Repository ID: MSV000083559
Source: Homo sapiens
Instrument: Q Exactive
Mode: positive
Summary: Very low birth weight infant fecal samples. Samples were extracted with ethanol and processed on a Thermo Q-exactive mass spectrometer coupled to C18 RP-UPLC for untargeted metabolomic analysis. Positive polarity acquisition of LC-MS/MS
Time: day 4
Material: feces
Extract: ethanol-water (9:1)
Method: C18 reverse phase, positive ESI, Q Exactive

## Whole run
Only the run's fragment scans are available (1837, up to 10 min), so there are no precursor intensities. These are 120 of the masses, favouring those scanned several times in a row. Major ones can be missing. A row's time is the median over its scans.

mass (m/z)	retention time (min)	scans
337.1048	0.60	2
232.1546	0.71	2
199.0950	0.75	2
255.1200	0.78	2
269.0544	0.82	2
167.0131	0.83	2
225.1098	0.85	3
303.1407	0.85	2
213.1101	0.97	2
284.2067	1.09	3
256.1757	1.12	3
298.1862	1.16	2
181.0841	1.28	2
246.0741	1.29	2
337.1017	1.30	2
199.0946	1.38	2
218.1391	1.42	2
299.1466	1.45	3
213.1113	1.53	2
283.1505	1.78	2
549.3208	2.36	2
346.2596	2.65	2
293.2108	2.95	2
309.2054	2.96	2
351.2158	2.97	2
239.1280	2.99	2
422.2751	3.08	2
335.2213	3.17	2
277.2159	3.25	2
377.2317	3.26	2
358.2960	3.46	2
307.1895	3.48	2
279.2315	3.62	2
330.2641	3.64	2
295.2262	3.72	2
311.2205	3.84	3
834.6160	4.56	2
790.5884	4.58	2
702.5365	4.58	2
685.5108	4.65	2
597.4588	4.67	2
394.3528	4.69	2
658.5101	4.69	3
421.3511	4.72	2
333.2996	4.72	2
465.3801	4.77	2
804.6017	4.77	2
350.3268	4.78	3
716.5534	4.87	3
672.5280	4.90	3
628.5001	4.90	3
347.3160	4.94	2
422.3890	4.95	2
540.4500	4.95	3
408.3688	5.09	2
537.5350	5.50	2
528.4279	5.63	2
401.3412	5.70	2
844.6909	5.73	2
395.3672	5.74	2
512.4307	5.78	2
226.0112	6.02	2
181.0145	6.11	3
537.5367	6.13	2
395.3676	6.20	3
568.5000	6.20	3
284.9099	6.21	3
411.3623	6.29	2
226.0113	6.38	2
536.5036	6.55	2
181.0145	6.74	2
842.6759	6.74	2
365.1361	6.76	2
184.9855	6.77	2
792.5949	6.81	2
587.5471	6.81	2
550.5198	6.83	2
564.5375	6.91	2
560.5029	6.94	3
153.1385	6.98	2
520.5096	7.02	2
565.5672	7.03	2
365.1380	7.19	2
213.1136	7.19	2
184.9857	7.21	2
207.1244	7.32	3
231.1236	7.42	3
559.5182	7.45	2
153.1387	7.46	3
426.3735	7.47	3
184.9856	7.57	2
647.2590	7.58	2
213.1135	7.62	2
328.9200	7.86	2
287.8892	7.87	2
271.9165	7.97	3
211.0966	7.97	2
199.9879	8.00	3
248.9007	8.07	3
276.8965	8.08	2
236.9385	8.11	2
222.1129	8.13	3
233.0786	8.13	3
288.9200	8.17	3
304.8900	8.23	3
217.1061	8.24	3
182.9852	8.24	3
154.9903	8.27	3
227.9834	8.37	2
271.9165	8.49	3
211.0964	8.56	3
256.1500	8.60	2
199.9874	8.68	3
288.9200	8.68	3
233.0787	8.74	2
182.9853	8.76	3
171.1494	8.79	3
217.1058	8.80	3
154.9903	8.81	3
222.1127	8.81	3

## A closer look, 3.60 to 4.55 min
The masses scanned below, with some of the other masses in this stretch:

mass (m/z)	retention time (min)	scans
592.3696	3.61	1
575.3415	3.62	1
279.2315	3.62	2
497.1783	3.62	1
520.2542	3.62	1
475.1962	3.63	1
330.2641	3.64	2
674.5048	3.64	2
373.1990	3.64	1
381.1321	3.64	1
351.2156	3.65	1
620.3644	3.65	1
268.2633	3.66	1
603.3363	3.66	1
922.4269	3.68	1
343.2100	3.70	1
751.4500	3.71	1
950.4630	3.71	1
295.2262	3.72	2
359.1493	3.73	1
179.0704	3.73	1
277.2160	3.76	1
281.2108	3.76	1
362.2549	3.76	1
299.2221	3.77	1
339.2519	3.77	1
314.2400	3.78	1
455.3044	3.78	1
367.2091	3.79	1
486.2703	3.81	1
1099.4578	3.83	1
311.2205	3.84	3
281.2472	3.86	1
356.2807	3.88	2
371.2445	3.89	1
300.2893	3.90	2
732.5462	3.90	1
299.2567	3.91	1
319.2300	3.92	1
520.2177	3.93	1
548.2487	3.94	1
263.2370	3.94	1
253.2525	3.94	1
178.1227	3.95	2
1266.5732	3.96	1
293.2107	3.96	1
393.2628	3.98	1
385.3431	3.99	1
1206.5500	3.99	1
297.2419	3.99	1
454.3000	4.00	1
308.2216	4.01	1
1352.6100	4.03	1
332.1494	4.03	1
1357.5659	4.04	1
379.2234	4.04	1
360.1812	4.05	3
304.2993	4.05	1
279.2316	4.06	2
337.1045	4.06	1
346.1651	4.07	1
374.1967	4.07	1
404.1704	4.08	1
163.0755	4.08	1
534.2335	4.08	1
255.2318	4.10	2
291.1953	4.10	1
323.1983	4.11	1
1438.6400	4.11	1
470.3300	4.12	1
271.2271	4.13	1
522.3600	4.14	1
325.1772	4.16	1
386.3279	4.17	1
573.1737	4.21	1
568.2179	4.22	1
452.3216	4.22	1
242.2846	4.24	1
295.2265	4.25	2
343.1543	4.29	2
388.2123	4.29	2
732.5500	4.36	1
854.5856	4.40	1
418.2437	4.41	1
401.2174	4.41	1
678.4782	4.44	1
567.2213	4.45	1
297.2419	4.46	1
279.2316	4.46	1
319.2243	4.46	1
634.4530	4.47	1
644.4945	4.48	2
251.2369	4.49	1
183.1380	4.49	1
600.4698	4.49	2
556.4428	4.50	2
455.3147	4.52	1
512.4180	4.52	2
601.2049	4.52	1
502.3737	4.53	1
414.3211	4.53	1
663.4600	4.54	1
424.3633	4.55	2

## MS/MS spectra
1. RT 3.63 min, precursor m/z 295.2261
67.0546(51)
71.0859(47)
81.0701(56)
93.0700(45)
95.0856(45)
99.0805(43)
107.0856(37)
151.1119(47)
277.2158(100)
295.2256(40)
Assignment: Composition C18H31O3+; not identified further. (p = 1.00).
Peak formulas, by exact mass: 67.0546 C5H7+; 71.0859 C5H11+; 81.0701 C6H9+; 93.0700 C7H9+; 95.0856 C7H11+; 99.0805 C6H11O+; 107.0856 C8H11+; 151.1119 C10H15O+; 277.2158 C18H29O2+ loss of H2O; 295.2256 C18H31O3+ precursor

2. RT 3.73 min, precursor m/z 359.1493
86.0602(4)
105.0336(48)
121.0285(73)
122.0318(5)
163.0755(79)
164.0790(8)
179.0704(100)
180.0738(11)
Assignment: Likely formula C20H22O6 ([M+H]+, ion C20H23O6+). (p = 0.99). Likely class: Benzene and substituted derivatives.
Peak formulas, by exact mass: 105.0336 C7H5O+; 121.0285 C7H5O2+; 163.0755 C10H11O2+; 179.0704 C10H11O3+

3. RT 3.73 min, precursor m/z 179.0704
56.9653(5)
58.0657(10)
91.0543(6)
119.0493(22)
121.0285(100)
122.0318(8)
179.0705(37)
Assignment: Composition C10H11O3+; not identified further. (p = 1.00).
Peak formulas, by exact mass: 91.0543 C7H7+ loss of C3H4O3; 119.0493 C8H7O+ loss of C2H4O2; 121.0285 C7H5O2+ loss of C3H6O; 179.0705 C10H11O3+ precursor

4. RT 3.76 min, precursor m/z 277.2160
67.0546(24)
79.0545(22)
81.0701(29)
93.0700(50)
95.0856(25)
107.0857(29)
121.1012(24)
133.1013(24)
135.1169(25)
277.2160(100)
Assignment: Composition C18H29O2+; not identified further. (p = 1.00).
Peak formulas, by exact mass: 67.0546 C5H7+; 79.0545 C6H7+; 81.0701 C6H9+; 93.0700 C7H9+; 95.0856 C7H11+; 107.0857 C8H11+; 121.1012 C9H13+; 133.1013 C10H13+; 135.1169 C10H15+; 277.2160 C18H29O2+ precursor

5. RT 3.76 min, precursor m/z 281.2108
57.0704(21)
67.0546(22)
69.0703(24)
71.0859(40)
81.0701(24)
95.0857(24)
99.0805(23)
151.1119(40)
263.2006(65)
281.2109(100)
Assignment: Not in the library, but it fragments like FA 18:3;O offset by -14.0157 = -CH2. Likely C17H28O3, observed as [M+H]+. Probably one CH2 fewer (demethylated form or lower homolog); the site is not known. The link is tentative.
Peak formulas, by exact mass: 57.0704 C4H9+; 67.0546 C5H7+; 69.0703 C5H9+; 71.0859 C5H11+; 81.0701 C6H9+; 95.0857 C7H11+; 99.0805 C6H11O+; 151.1119 C10H15O+; 263.2006 C17H27O2+ loss of H2O; 281.2109 C17H29O3+ precursor

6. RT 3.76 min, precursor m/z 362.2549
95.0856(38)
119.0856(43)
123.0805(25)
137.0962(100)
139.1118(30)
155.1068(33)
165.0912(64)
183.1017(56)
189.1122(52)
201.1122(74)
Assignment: Likely formula C18H32O6 ([M+NH4]+, ion C18H36NO6+). (p = 0.99). Likely class: Fatty Acyls.
Peak formulas, by exact mass: 95.0856 C7H11+; 119.0856 C9H11+; 123.0805 C8H11O+; 137.0962 C9H13O+; 139.1118 C9H15O+; 155.1068 C9H15O2+; 165.0912 C10H13O2+; 183.1017 C10H15O3+; 189.1122 C9H17O4+; 201.1122 C10H17O4+

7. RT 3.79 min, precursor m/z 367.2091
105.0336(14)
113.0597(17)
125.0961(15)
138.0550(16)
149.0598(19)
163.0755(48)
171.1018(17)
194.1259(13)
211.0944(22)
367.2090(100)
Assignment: Elutes with scan 6, and the two masses fit one molecule, C18H32O6, as [M+NH4]+ there and [M+Na]+ here. The ion is then C18H32NaO6+.
Peak formulas, by exact mass: 105.0336 C7H5O+; 113.0597 C6H9O2+; 125.0961 C8H13O+; 149.0598 C9H9O2+; 163.0755 C10H11O2+; 171.1018 C9H15O3+; 211.0944 C9H16NaO4+; 367.2090 C18H32NaO6+ precursor

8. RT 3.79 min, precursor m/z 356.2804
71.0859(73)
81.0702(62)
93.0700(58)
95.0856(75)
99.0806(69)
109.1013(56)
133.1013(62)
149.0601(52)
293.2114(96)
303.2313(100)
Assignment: Likely formula C20H34O4 ([M+NH4]+, ion C20H38NO4+). (p = 0.98).
Peak formulas, by exact mass: 71.0859 C5H11+; 81.0702 C6H9+; 93.0700 C7H9+; 95.0856 C7H11+; 99.0806 C6H11O+; 109.1013 C8H13+; 133.1013 C10H13+; 149.0601 C9H9O2+; 293.2114 C18H29O3+; 303.2313 C20H31O2+ loss of 2 H2O + NH3
Candidates for C20H34O4 [M+NH4]+, with the chance of each: 0.08 CCCCCC(=O)CC=C1CCC(O)C1CCCCCCC(=O)O; 0.04 8-[5-[(E)-3-oxooct-1-enyl]oxolan-2-yl]octanoic acid, CCCCCC(=O)C=CC1CCC(CCCCCCCC(=O)O)O1; 0.88 not listed

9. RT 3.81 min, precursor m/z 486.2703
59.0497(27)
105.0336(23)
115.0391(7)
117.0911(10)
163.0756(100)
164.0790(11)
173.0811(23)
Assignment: Likely formula C24H36O9 ([M+NH4]+, ion C24H40NO9+). (p = 0.94).
Peak formulas, by exact mass: 59.0497 C3H7O+; 105.0336 C7H5O+; 115.0391 C5H7O3+; 117.0911 C6H13O2+; 163.0756 C10H11O2+; 173.0811 C8H13O4+

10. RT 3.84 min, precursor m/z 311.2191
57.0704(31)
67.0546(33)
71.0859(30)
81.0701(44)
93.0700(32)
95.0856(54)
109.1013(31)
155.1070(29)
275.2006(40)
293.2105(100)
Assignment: Composition C18H31O4+; not identified further. (p = 1.00).
Peak formulas, by exact mass: 57.0704 C4H9+; 67.0546 C5H7+; 71.0859 C5H11+; 81.0701 C6H9+; 93.0700 C7H9+; 95.0856 C7H11+; 109.1013 C8H13+; 155.1070 C9H15O2+; 275.2006 C18H27O2+ loss of 2 H2O; 293.2105 C18H29O3+ loss of H2O

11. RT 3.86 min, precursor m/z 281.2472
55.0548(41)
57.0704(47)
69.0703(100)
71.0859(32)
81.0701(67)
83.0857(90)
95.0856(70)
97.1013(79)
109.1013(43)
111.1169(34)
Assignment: Composition C18H33O2+; not identified further. (p = 1.00). Likely class: Fatty Acyls.
Peak formulas, by exact mass: 55.0548 C4H7+; 57.0704 C4H9+; 69.0703 C5H9+; 71.0859 C5H11+; 81.0701 C6H9+; 83.0857 C6H11+; 95.0856 C7H11+; 97.1013 C7H13+; 109.1013 C8H13+; 111.1169 C8H15+

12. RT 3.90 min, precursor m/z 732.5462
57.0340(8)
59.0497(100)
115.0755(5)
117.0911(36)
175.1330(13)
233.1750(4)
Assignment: C36H74O13, seen as [M+NH4]+; assigned to PPG (12), CC(O)COC(C)COC(C)COC(C)COC(C)COC(C)COC(C)COC(C)COC(C)COC(C)COC(C)COC(C)CO. (p = 0.95). Likely class: Organooxygen compounds.
Peak formulas, by exact mass: 57.0340 C3H5O+; 59.0497 C3H7O+; 115.0755 C6H11O2+; 117.0911 C6H13O2+; 175.1330 C9H19O3+; 233.1750 C12H25O4+
Candidates for C36H74O13 [M+NH4]+, with the chance of each: 0.95 PPG (12), CC(O)COC(C)COC(C)COC(C)COC(C)COC(C)COC(C)COC(C)COC(C)COC(C)COC(C)COC(C)CO; 0.05 not listed

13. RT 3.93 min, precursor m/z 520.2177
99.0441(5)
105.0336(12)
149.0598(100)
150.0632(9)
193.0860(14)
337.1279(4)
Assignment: Likely formula C26H30O10 ([M+NH4]+, ion C26H34NO10+). (p = 0.97). Likely class: Benzene and substituted derivatives.
Peak formulas, by exact mass: 99.0441 C5H7O2+; 105.0336 C7H5O+; 149.0598 C9H9O2+; 193.0860 C11H13O3+; 337.1279 C17H21O7+
Candidates for C26H30O10 [M+NH4]+, with the chance of each: 0.23 O=C(CCC(=O)OCCOCCOC(=O)c1ccccc1)OCCOCCOC(=O)c1ccccc1 (in silico); 0.77 not listed

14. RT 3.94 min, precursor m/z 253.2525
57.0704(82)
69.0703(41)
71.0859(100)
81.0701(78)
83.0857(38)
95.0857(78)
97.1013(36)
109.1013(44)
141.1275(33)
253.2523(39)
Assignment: Composition C17H33O+; not identified further. (p = 0.98).
Peak formulas, by exact mass: 57.0704 C4H9+; 69.0703 C5H9+; 71.0859 C5H11+; 81.0701 C6H9+; 83.0857 C6H11+; 95.0857 C7H11+; 97.1013 C7H13+; 109.1013 C8H13+; 141.1275 C9H17O+; 253.2523 C17H33O+ precursor

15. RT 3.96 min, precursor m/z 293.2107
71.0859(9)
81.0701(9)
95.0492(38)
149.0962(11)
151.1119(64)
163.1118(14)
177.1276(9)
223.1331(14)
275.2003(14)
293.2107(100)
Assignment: Composition C18H29O3+; not identified further. (p = 1.00).
Peak formulas, by exact mass: 71.0859 C5H11+; 81.0701 C6H9+; 95.0492 C6H7O+; 149.0962 C10H13O+; 151.1119 C10H15O+; 163.1118 C11H15O+; 177.1276 C12H17O+; 223.1331 C13H19O3+ loss of C5H10; 275.2003 C18H27O2+ loss of H2O; 293.2107 C18H29O3+ precursor

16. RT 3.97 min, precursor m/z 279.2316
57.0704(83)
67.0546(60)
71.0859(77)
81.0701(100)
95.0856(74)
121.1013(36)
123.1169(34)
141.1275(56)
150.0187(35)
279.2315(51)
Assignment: Composition C18H31O2+; not identified further. (p = 1.00).
Peak formulas, by exact mass: 57.0704 C4H9+; 67.0546 C5H7+; 71.0859 C5H11+; 81.0701 C6H9+; 95.0856 C7H11+; 121.1013 C9H13+; 123.1169 C9H15+; 141.1275 C9H17O+; 279.2315 C18H31O2+ precursor

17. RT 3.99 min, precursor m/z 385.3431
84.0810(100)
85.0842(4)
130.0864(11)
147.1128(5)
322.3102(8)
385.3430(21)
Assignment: Likely formula C22H44N2O3 ([M+H]+, ion C22H45N2O3+). (p = 0.97). Likely class: Carboxylic acids and derivatives.
Peak formulas, by exact mass: 84.0810 C5H10N+; 130.0864 C6H12NO2+; 147.1128 C6H15N2O2+; 322.3102 C21H40NO+ loss of CH5NO2; 385.3430 C22H45N2O3+ precursor
Candidates for C22H44N2O3 [M+H]+, with the chance of each: 0.18 2-amino-6-(hexadecanoylamino)hexanoic acid, CCCCCCCCCCCCCCCC(=O)NCCCCC(N)C(=O)O; 0.12 Lys-C16:0, CCCCCCCCCCCCCCCC(=O)NC(CCCCN)C(=O)O; 0.70 not listed

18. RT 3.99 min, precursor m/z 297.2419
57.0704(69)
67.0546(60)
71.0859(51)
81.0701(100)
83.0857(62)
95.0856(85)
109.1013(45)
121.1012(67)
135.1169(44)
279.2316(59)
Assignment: Composition C18H33O3+; not identified further. (p = 1.00).
Peak formulas, by exact mass: 57.0704 C4H9+; 67.0546 C5H7+; 71.0859 C5H11+; 81.0701 C6H9+; 83.0857 C6H11+; 95.0856 C7H11+; 109.1013 C8H13+; 121.1012 C9H13+; 135.1169 C10H15+; 279.2316 C18H31O2+ loss of H2O

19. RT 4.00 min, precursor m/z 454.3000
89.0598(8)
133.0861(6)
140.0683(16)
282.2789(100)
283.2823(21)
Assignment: Fragments with one fitting formula: 89.0598 C4H9O2+. Tentative formulas, best first: C21H44NO9+ 0.27.

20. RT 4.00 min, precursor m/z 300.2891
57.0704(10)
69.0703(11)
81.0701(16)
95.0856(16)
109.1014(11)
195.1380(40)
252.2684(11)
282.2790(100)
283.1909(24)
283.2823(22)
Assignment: Likely formula C18H37NO2 ([M+H]+, ion C18H38NO2+). (p = 0.97).
Peak formulas, by exact mass: 57.0704 C4H9+; 69.0703 C5H9+; 81.0701 C6H9+; 95.0856 C7H11+; 109.1014 C8H13+; 252.2684 C17H34N+ loss of CH4O2; 282.2790 C18H36NO+ loss of H2O

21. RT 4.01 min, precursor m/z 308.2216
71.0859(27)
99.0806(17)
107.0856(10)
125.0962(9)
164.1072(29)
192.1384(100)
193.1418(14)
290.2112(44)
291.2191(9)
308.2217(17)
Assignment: Composition C18H30NO3+; not identified further. (p = 0.99).
Peak formulas, by exact mass: 71.0859 C5H11+; 99.0806 C6H11O+; 107.0856 C8H11+; 125.0962 C8H13O+; 164.1072 C10H14NO+; 192.1384 C12H18NO+; 290.2112 C18H28NO2+ loss of H2O; 308.2217 C18H30NO3+ precursor

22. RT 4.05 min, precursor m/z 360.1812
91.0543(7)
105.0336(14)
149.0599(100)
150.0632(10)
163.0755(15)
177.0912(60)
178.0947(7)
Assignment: Likely formula C20H22O5 ([M+NH4]+, ion C20H26NO5+). (p = 0.96). Likely class: Benzene and substituted derivatives.
Peak formulas, by exact mass: 91.0543 C7H7+; 105.0336 C7H5O+; 149.0599 C9H9O2+; 163.0755 C10H11O2+; 177.0912 C11H13O2+
Candidates for C20H22O5 [M+NH4]+, with the chance of each: 0.17 O=C(CCc1ccccc1)OCCOCCOC(=O)c1ccccc1 (in silico); 0.06 Di(propylene glycol) dibenzoate, CC(COCC(C)OC(=O)c1ccccc1)OC(=O)c1ccccc1; 0.77 not listed

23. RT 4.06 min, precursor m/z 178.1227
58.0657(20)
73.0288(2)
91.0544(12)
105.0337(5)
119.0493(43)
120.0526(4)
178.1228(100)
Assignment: Composition C11H16NO+; not identified further. (p = 1.00).
Peak formulas, by exact mass: 58.0657 C3H8N+; 91.0544 C7H7+ loss of C4H9NO; 105.0337 C7H5O+ loss of C4H11N; 119.0493 C8H7O+ loss of C3H9N; 178.1228 C11H16NO+ precursor
Candidates for C11H16NO [M]+, with the chance of each: 0.16 (2-formylphenyl)methyl-trimethylazanium, C[N+](C)(C)Cc1ccccc1C=O; 0.09 trimethyl(phenacyl)azanium, C[N+](C)(C)CC(=O)c1ccccc1; 0.06 (3-formylphenyl)methyl-trimethylazanium, C[N+](C)(C)Cc1cccc(C=O)c1; 0.69 not listed

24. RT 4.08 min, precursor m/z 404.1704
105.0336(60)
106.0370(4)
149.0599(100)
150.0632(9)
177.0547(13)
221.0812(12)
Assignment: Likely formula C21H22O7 ([M+NH4]+, ion C21H26NO7+). (p = 0.96).
Peak formulas, by exact mass: 105.0336 C7H5O+; 149.0599 C9H9O2+; 177.0547 C10H9O3+; 221.0812 C12H13O4+
Candidates for C21H22O7 [M+NH4]+, with the chance of each: 0.44 O=C(OCCOCCOCCOC(=O)c1ccccc1)C(=O)c1ccccc1; 0.08 CC(OC(=O)c1ccccc1)C(=O)OCCOCCOC(=O)c1ccccc1 (in silico); 0.48 not listed

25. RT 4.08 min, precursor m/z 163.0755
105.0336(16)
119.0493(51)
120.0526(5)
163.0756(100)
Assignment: Composition C10H11O2+; not identified further. (p = 1.00).
Peak formulas, by exact mass: 105.0336 C7H5O+ loss of C3H6O; 119.0493 C8H7O+ loss of C2H4O; 163.0756 C10H11O2+ precursor

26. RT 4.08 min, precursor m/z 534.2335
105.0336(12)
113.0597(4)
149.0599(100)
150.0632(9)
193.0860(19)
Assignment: Likely formula C27H32O10 ([M+NH4]+, ion C27H36NO10+). (p = 0.97). Likely class: Benzene and substituted derivatives.
Peak formulas, by exact mass: 105.0336 C7H5O+; 113.0597 C6H9O2+; 149.0599 C9H9O2+; 193.0860 C11H13O3+
Candidates for C27H32O10 [M+NH4]+, with the chance of each: 0.20 O=C(CCCC(=O)OCCOCCOC(=O)c1ccccc1)OCCOCCOC(=O)c1ccccc1 (in silico); 0.80 not listed

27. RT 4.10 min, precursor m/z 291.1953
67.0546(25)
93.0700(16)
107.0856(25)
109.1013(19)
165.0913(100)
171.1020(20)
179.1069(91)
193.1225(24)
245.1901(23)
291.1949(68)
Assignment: Composition C18H27O3+; not identified further. (p = 0.98).
Peak formulas, by exact mass: 67.0546 C5H7+; 93.0700 C7H9+; 107.0856 C8H11+; 109.1013 C8H13+; 165.0913 C10H13O2+; 171.1020 C9H15O3+; 179.1069 C11H15O2+; 193.1225 C12H17O2+ loss of C6H10O; 245.1901 C17H25O+ loss of CH2O2; 291.1949 C18H27O3+ precursor

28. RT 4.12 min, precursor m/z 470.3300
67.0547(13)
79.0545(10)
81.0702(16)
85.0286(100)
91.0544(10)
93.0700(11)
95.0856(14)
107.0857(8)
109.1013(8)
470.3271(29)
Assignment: Composition C29H44NO4+; not identified further. (p = 0.99). Likely class: Fatty Acyls.
Peak formulas, by exact mass: 67.0547 C5H7+; 79.0545 C6H7+; 81.0702 C6H9+; 85.0286 C4H5O2+; 91.0544 C7H7+; 93.0700 C7H9+; 95.0856 C7H11+; 107.0857 C8H11+; 109.1013 C8H13+; 470.3271 C29H44NO4+ precursor

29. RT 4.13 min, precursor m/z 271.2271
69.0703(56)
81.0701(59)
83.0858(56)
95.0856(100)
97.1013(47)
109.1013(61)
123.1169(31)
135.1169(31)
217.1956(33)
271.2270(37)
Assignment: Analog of FA 18:2;O; mass difference -26.0157, -C2H2. Ion C16H31O3+, neutral C16H30O3. Most simply C2H2 fewer, position undetermined. The link is tentative.
Peak formulas, by exact mass: 69.0703 C5H9+; 81.0701 C6H9+; 83.0858 C6H11+; 95.0856 C7H11+; 97.1013 C7H13+; 109.1013 C8H13+; 123.1169 C9H15+; 135.1169 C10H15+; 217.1956 C16H25+ loss of 3 H2O; 271.2270 C16H31O3+ precursor

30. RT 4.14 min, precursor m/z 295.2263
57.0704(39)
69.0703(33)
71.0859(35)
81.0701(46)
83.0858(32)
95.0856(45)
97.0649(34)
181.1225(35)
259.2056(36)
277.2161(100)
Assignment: Composition C18H31O3+; not identified further. (p = 1.00).
Peak formulas, by exact mass: 57.0704 C4H9+; 69.0703 C5H9+; 71.0859 C5H11+; 81.0701 C6H9+; 83.0858 C6H11+; 95.0856 C7H11+; 97.0649 C6H9O+; 181.1225 C11H17O2+; 259.2056 C18H27O+ loss of 2 H2O; 277.2161 C18H29O2+ loss of H2O

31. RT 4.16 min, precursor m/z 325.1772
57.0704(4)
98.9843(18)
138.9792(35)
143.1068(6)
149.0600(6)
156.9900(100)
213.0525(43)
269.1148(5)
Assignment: Likely formula C14H29O6P ([M+H]+, ion C14H30O6P+). (p = 0.90). Likely class: Organic phosphonic acids and derivatives.
Peak formulas, by exact mass: 57.0704 C4H9+; 98.9843 H4O4P+; 138.9792 C2H4O5P+; 143.1068 C8H15O2+; 149.0600 C9H9O2+; 156.9900 C2H6O6P+; 213.0525 C6H14O6P+; 269.1148 C10H22O6P+ loss of C4H8

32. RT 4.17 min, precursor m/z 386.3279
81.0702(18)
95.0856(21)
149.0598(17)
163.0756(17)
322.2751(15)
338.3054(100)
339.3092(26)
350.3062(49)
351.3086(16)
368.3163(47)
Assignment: Tentative composition C22H44NO4+. (p = 0.76).
Peak formulas, by exact mass: 81.0702 C6H9+; 95.0856 C7H11+; 149.0598 C9H9O2+; 163.0756 C10H11O2+; 322.2751 C20H36NO2+; 338.3054 C21H40NO2+ loss of CH4O2; 350.3062 C22H40NO2+ loss of 2 H2O; 368.3163 C22H42NO3+ loss of H2O

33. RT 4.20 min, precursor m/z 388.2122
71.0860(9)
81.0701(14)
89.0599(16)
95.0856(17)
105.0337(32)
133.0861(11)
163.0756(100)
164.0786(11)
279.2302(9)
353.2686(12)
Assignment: Composition C22H30NO5+; not identified further. (p = 0.98).
Peak formulas, by exact mass: 71.0860 C5H11+; 81.0701 C6H9+; 95.0856 C7H11+; 105.0337 C7H5O+; 163.0756 C10H11O2+

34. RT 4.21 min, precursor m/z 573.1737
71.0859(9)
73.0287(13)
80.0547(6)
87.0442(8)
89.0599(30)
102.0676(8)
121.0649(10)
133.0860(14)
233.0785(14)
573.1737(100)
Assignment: Likely formula C30H30O10 ([M+Na]+, ion C30H30NaO10+). This ion alone may not settle the call. (p = 0.92).
Peak formulas, by exact mass: 71.0859 C5H11+; 73.0287 C3H5O2+; 87.0442 C4H7O2+; 89.0599 C4H9O2+; 121.0649 C8H9O+; 133.0860 C6H13O3+; 233.0785 C11H14NaO4+; 573.1737 C30H30NaO10+ precursor

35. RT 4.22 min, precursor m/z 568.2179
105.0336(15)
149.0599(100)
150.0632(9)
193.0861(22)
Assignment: Comes out with scan 34, and the two masses fit one molecule, C30H30O10, as [M+Na]+ there and [M+NH4]+ here. That would make the ion C30H34NO10+.
Peak formulas, by exact mass: 105.0336 C7H5O+; 149.0599 C9H9O2+; 193.0861 C11H13O3+
Candidates for C30H30O10 [M+NH4]+, with the chance of each: 0.19 O=C(OCCOCCOC(=O)c1ccccc1C(=O)OCCOCCOC(=O)c1ccccc1)c1ccccc1 (in silico); 0.81 not listed

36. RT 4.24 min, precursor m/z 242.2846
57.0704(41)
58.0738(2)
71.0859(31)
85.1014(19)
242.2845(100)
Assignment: Composition C16H36N+; not identified further. (p = 1.00). Likely class: Organonitrogen compounds.
Peak formulas, by exact mass: 57.0704 C4H9+; 71.0859 C5H11+; 85.1014 C6H13+; 242.2845 C16H36N+ precursor

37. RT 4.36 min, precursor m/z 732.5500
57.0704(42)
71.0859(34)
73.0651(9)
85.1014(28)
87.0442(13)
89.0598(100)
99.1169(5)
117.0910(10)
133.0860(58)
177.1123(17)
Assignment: Likely formula C36H74O13 ([M+NH4]+, ion C36H78NO13+). (p = 0.92). Likely class: Organooxygen compounds.
Peak formulas, by exact mass: 57.0704 C4H9+; 71.0859 C5H11+; 73.0651 C4H9O+; 85.1014 C6H13+; 87.0442 C4H7O2+; 89.0598 C4H9O2+; 99.1169 C7H15+; 117.0910 C6H13O2+; 133.0860 C6H13O3+; 177.1123 C8H17O4+
Candidates for C36H74O13 [M+NH4]+, with the chance of each: 0.46 CCCCCCCCCCCCOCCOCCOCCOCCOCCOCCOCCOCCOCCOCCOCCOCCO; 0.54 not listed

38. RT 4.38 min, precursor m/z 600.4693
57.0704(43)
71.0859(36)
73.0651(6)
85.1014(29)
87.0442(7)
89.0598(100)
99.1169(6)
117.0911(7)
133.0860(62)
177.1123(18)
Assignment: Polidocanol, C30H62O10, [M+NH4]+, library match (level 2). SMILES CCCCCCCCCCCCOCCOCCOCCOCCOCCOCCOCCOCCOCCO Chain, branch and double-bond positions are not determined. Class: Organic oxygen compounds / Organooxygen compounds.
Peak formulas, by exact mass: 57.0704 C4H9+; 71.0859 C5H11+; 73.0651 C4H9O+; 85.1014 C6H13+; 87.0442 C4H7O2+; 89.0598 C4H9O2+; 99.1169 C7H15+; 117.0911 C6H13O2+; 133.0860 C6H13O3+; 177.1123 C8H17O4+

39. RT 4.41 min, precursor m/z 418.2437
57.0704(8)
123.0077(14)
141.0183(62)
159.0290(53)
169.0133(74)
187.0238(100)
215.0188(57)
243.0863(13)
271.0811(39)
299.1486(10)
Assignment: Likely formula C20H32O8 ([M+NH4]+, ion C20H36NO8+). (p = 0.98). Likely class: Carboxylic acids and derivatives.
Peak formulas, by exact mass: 57.0704 C4H9+; 141.0183 C6H5O4+; 159.0290 C6H7O5+; 169.0133 C7H5O5+; 187.0238 C7H7O6+; 215.0188 C8H7O7+; 243.0863 C11H15O6+; 299.1486 C15H23O6+

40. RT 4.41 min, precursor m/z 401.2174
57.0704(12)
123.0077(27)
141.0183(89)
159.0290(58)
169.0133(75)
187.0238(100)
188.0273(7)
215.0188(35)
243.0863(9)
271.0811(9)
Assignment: Elutes with scan 39, and the two masses fit one molecule, C20H32O8, as [M+NH4]+ there and [M+H]+ here. So this ion is probably C20H33O8+.
Peak formulas, by exact mass: 57.0704 C4H9+; 141.0183 C6H5O4+; 159.0290 C6H7O5+; 169.0133 C7H5O5+; 187.0238 C7H7O6+; 215.0188 C8H7O7+; 243.0863 C11H15O6+; 271.0811 C12H15O7+

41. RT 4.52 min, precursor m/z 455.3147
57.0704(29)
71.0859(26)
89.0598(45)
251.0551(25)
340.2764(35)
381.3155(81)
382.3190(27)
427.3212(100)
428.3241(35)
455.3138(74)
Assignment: Neutral losses: CO to 427.3212, C2H2O3 to 381.3155. Fragments with one fitting formula: 89.0598 C4H9O2+, 71.0859 C5H11+, 57.0704 C4H9+. Possible markers: 89.0598 (polyethylene glycol unit).

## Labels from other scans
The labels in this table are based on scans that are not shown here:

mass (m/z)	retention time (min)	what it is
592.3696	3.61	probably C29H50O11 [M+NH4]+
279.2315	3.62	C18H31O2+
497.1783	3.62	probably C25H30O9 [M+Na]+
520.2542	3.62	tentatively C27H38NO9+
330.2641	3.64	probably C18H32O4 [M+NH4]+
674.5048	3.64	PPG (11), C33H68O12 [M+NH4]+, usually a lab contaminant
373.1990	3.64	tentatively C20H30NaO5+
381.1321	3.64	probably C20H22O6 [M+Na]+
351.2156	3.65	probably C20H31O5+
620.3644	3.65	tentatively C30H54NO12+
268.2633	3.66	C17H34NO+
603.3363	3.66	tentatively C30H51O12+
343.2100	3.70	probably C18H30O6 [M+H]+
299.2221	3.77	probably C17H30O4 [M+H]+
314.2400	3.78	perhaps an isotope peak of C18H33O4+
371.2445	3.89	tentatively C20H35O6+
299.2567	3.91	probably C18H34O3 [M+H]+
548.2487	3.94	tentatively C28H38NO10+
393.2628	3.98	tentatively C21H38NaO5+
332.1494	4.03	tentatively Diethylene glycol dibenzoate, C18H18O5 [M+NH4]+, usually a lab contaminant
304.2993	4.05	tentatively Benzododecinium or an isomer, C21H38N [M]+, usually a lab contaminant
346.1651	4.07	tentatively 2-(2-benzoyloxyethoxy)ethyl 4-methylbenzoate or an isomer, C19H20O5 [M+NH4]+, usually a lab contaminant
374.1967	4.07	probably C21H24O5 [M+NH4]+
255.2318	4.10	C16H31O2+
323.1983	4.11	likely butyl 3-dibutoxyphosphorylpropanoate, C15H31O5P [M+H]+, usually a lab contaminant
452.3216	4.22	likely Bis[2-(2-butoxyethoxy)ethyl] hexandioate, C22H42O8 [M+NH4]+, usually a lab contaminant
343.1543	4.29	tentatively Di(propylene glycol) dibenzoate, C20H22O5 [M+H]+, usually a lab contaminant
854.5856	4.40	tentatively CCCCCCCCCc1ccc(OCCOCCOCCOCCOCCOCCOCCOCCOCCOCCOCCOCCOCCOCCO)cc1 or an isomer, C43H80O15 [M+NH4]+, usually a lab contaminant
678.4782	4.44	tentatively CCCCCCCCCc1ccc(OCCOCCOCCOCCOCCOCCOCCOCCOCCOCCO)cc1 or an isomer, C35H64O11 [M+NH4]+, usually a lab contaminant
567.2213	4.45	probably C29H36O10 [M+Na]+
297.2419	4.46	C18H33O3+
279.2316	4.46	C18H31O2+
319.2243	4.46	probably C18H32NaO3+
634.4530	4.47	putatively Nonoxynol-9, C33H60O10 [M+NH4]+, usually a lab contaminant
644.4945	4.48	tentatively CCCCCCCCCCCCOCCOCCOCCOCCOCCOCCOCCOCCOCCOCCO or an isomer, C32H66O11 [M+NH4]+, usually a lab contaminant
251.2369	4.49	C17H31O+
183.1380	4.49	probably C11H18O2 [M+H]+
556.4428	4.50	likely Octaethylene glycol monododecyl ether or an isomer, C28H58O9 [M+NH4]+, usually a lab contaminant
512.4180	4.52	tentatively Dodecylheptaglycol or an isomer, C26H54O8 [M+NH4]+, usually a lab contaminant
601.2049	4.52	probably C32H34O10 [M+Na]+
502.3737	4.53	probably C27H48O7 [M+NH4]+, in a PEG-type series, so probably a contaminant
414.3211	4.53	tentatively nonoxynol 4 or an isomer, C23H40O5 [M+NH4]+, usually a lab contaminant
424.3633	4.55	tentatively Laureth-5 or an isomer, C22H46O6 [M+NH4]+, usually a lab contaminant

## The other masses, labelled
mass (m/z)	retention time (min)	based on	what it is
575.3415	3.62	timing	probably [M+H]+ of the molecule that gives 592.3696 (C29H50O11)
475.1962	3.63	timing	probably [M+H]+ of the molecule that gives 497.1783 (C25H30O9)
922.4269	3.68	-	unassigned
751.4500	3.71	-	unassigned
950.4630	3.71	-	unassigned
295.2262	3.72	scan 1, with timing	probably [M+H-H2O]+ of the molecule that gives 330.2641 (C18H32O4)
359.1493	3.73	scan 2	probably C20H22O6 [M+H]+
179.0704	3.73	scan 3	C10H11O3+
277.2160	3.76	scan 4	C18H29O2+
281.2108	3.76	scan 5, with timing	probably [M+H-H2O]+ of the molecule that gives 299.2221 (C17H30O4)
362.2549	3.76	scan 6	probably C18H32O6 [M+NH4]+
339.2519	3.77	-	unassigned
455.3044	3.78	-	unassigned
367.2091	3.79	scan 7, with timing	probably [M+Na]+ of the molecule that gives 362.2549 (C18H32O6)
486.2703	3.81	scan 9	probably C24H36O9 [M+NH4]+
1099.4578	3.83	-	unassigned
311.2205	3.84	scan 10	C18H31O4+
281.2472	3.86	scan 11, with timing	probably [M+H-H2O]+ of the molecule that gives 299.2567 (C18H34O3)
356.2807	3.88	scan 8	probably C20H34O4 [M+NH4]+
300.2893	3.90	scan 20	probably C18H37NO2 [M+H]+
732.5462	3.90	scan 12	PPG (12), C36H74O13 [M+NH4]+, usually a lab contaminant
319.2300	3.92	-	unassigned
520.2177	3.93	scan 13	probably C26H30O10 [M+NH4]+
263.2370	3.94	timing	probably [M+H-2H2O]+ of the molecule that gives 299.2567 (C18H34O3)
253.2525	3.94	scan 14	C17H33O+
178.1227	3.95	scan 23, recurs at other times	C11H16NO+ (perhaps background, or a peak's tail)
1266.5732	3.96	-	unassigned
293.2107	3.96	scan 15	C18H29O3+
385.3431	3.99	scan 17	probably C22H44N2O3 [M+H]+
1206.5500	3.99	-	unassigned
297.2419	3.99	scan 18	C18H33O3+
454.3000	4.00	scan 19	unassigned
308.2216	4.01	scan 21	C18H30NO3+
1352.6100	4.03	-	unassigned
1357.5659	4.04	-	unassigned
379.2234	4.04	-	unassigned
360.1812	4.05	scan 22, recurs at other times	probably C20H22O5 [M+NH4]+ (perhaps background, or a peak's tail)
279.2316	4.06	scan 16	C18H31O2+
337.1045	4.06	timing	probably [M+Na]+ of the molecule that gives 332.1494 (tentatively Diethylene glycol dibenzoate), usually a lab contaminant
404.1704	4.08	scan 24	probably C21H22O7 [M+NH4]+
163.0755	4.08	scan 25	C10H11O2+
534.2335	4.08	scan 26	probably C27H32O10 [M+NH4]+
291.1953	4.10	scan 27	C18H27O3+
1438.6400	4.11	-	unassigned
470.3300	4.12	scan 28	C29H44NO4+
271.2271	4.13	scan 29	C16H31O3+
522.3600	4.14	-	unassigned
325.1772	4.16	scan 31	probably C14H29O6P [M+H]+
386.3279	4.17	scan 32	tentatively C22H44NO4+
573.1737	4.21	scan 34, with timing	probably [M+Na]+ of the molecule that gives 568.2179 (C30H30O10)
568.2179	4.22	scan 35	probably C30H30O10 [M+NH4]+
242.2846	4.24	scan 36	C16H36N+
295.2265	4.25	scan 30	C18H31O3+
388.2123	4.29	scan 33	C22H30NO5+
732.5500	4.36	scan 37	probably C36H74O13 [M+NH4]+, in a PEG-type series, so probably a contaminant
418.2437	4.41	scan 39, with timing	probably [M+NH4]+ of the molecule that gives 401.2174 (C20H32O8)
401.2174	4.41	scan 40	probably C20H32O8 [M+H]+
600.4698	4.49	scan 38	putatively Polidocanol or an isomer, C30H62O10 [M+NH4]+, usually a lab contaminant
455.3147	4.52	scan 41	unassigned
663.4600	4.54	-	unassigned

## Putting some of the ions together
- At 3.61 min, 2 masses probably come from one molecule, C29H50O11: 592.3696 [M+NH4]+ and 575.3415 [M+H]+.
- At 3.62 min, 2 masses probably come from one molecule, C25H30O9: 497.1783 [M+Na]+ and 475.1962 [M+H]+.
- At 3.64 min, 2 masses probably come from one molecule, C18H32O4: 330.2641 [M+NH4]+ and 295.2262 [M+H-H2O]+.
- At 3.76 min, 2 masses probably come from one molecule, C18H32O6: 362.2549 [M+NH4]+ and 367.2091 [M+Na]+.
- At 3.77 min, 2 masses probably come from one molecule, C17H30O4: 299.2221 [M+H]+ and 281.2108 [M+H-H2O]+.
- At 3.91 min, 3 masses probably come from one molecule, C18H34O3: 299.2567 [M+H]+, 281.2472 [M+H-H2O]+ and 263.2370 [M+H-2H2O]+.
- At 4.03 min, 2 masses probably come from one molecule, tentatively Diethylene glycol dibenzoate (C18H18O5), usually a lab contaminant: 332.1494 [M+NH4]+ and 337.1045 [M+Na]+.
- At 4.22 min, 2 masses probably come from one molecule, C30H30O10: 568.2179 [M+NH4]+ and 573.1737 [M+Na]+.
- At 4.41 min, 2 masses probably come from one molecule, C20H32O8: 401.2174 [M+H]+ and 418.2437 [M+NH4]+.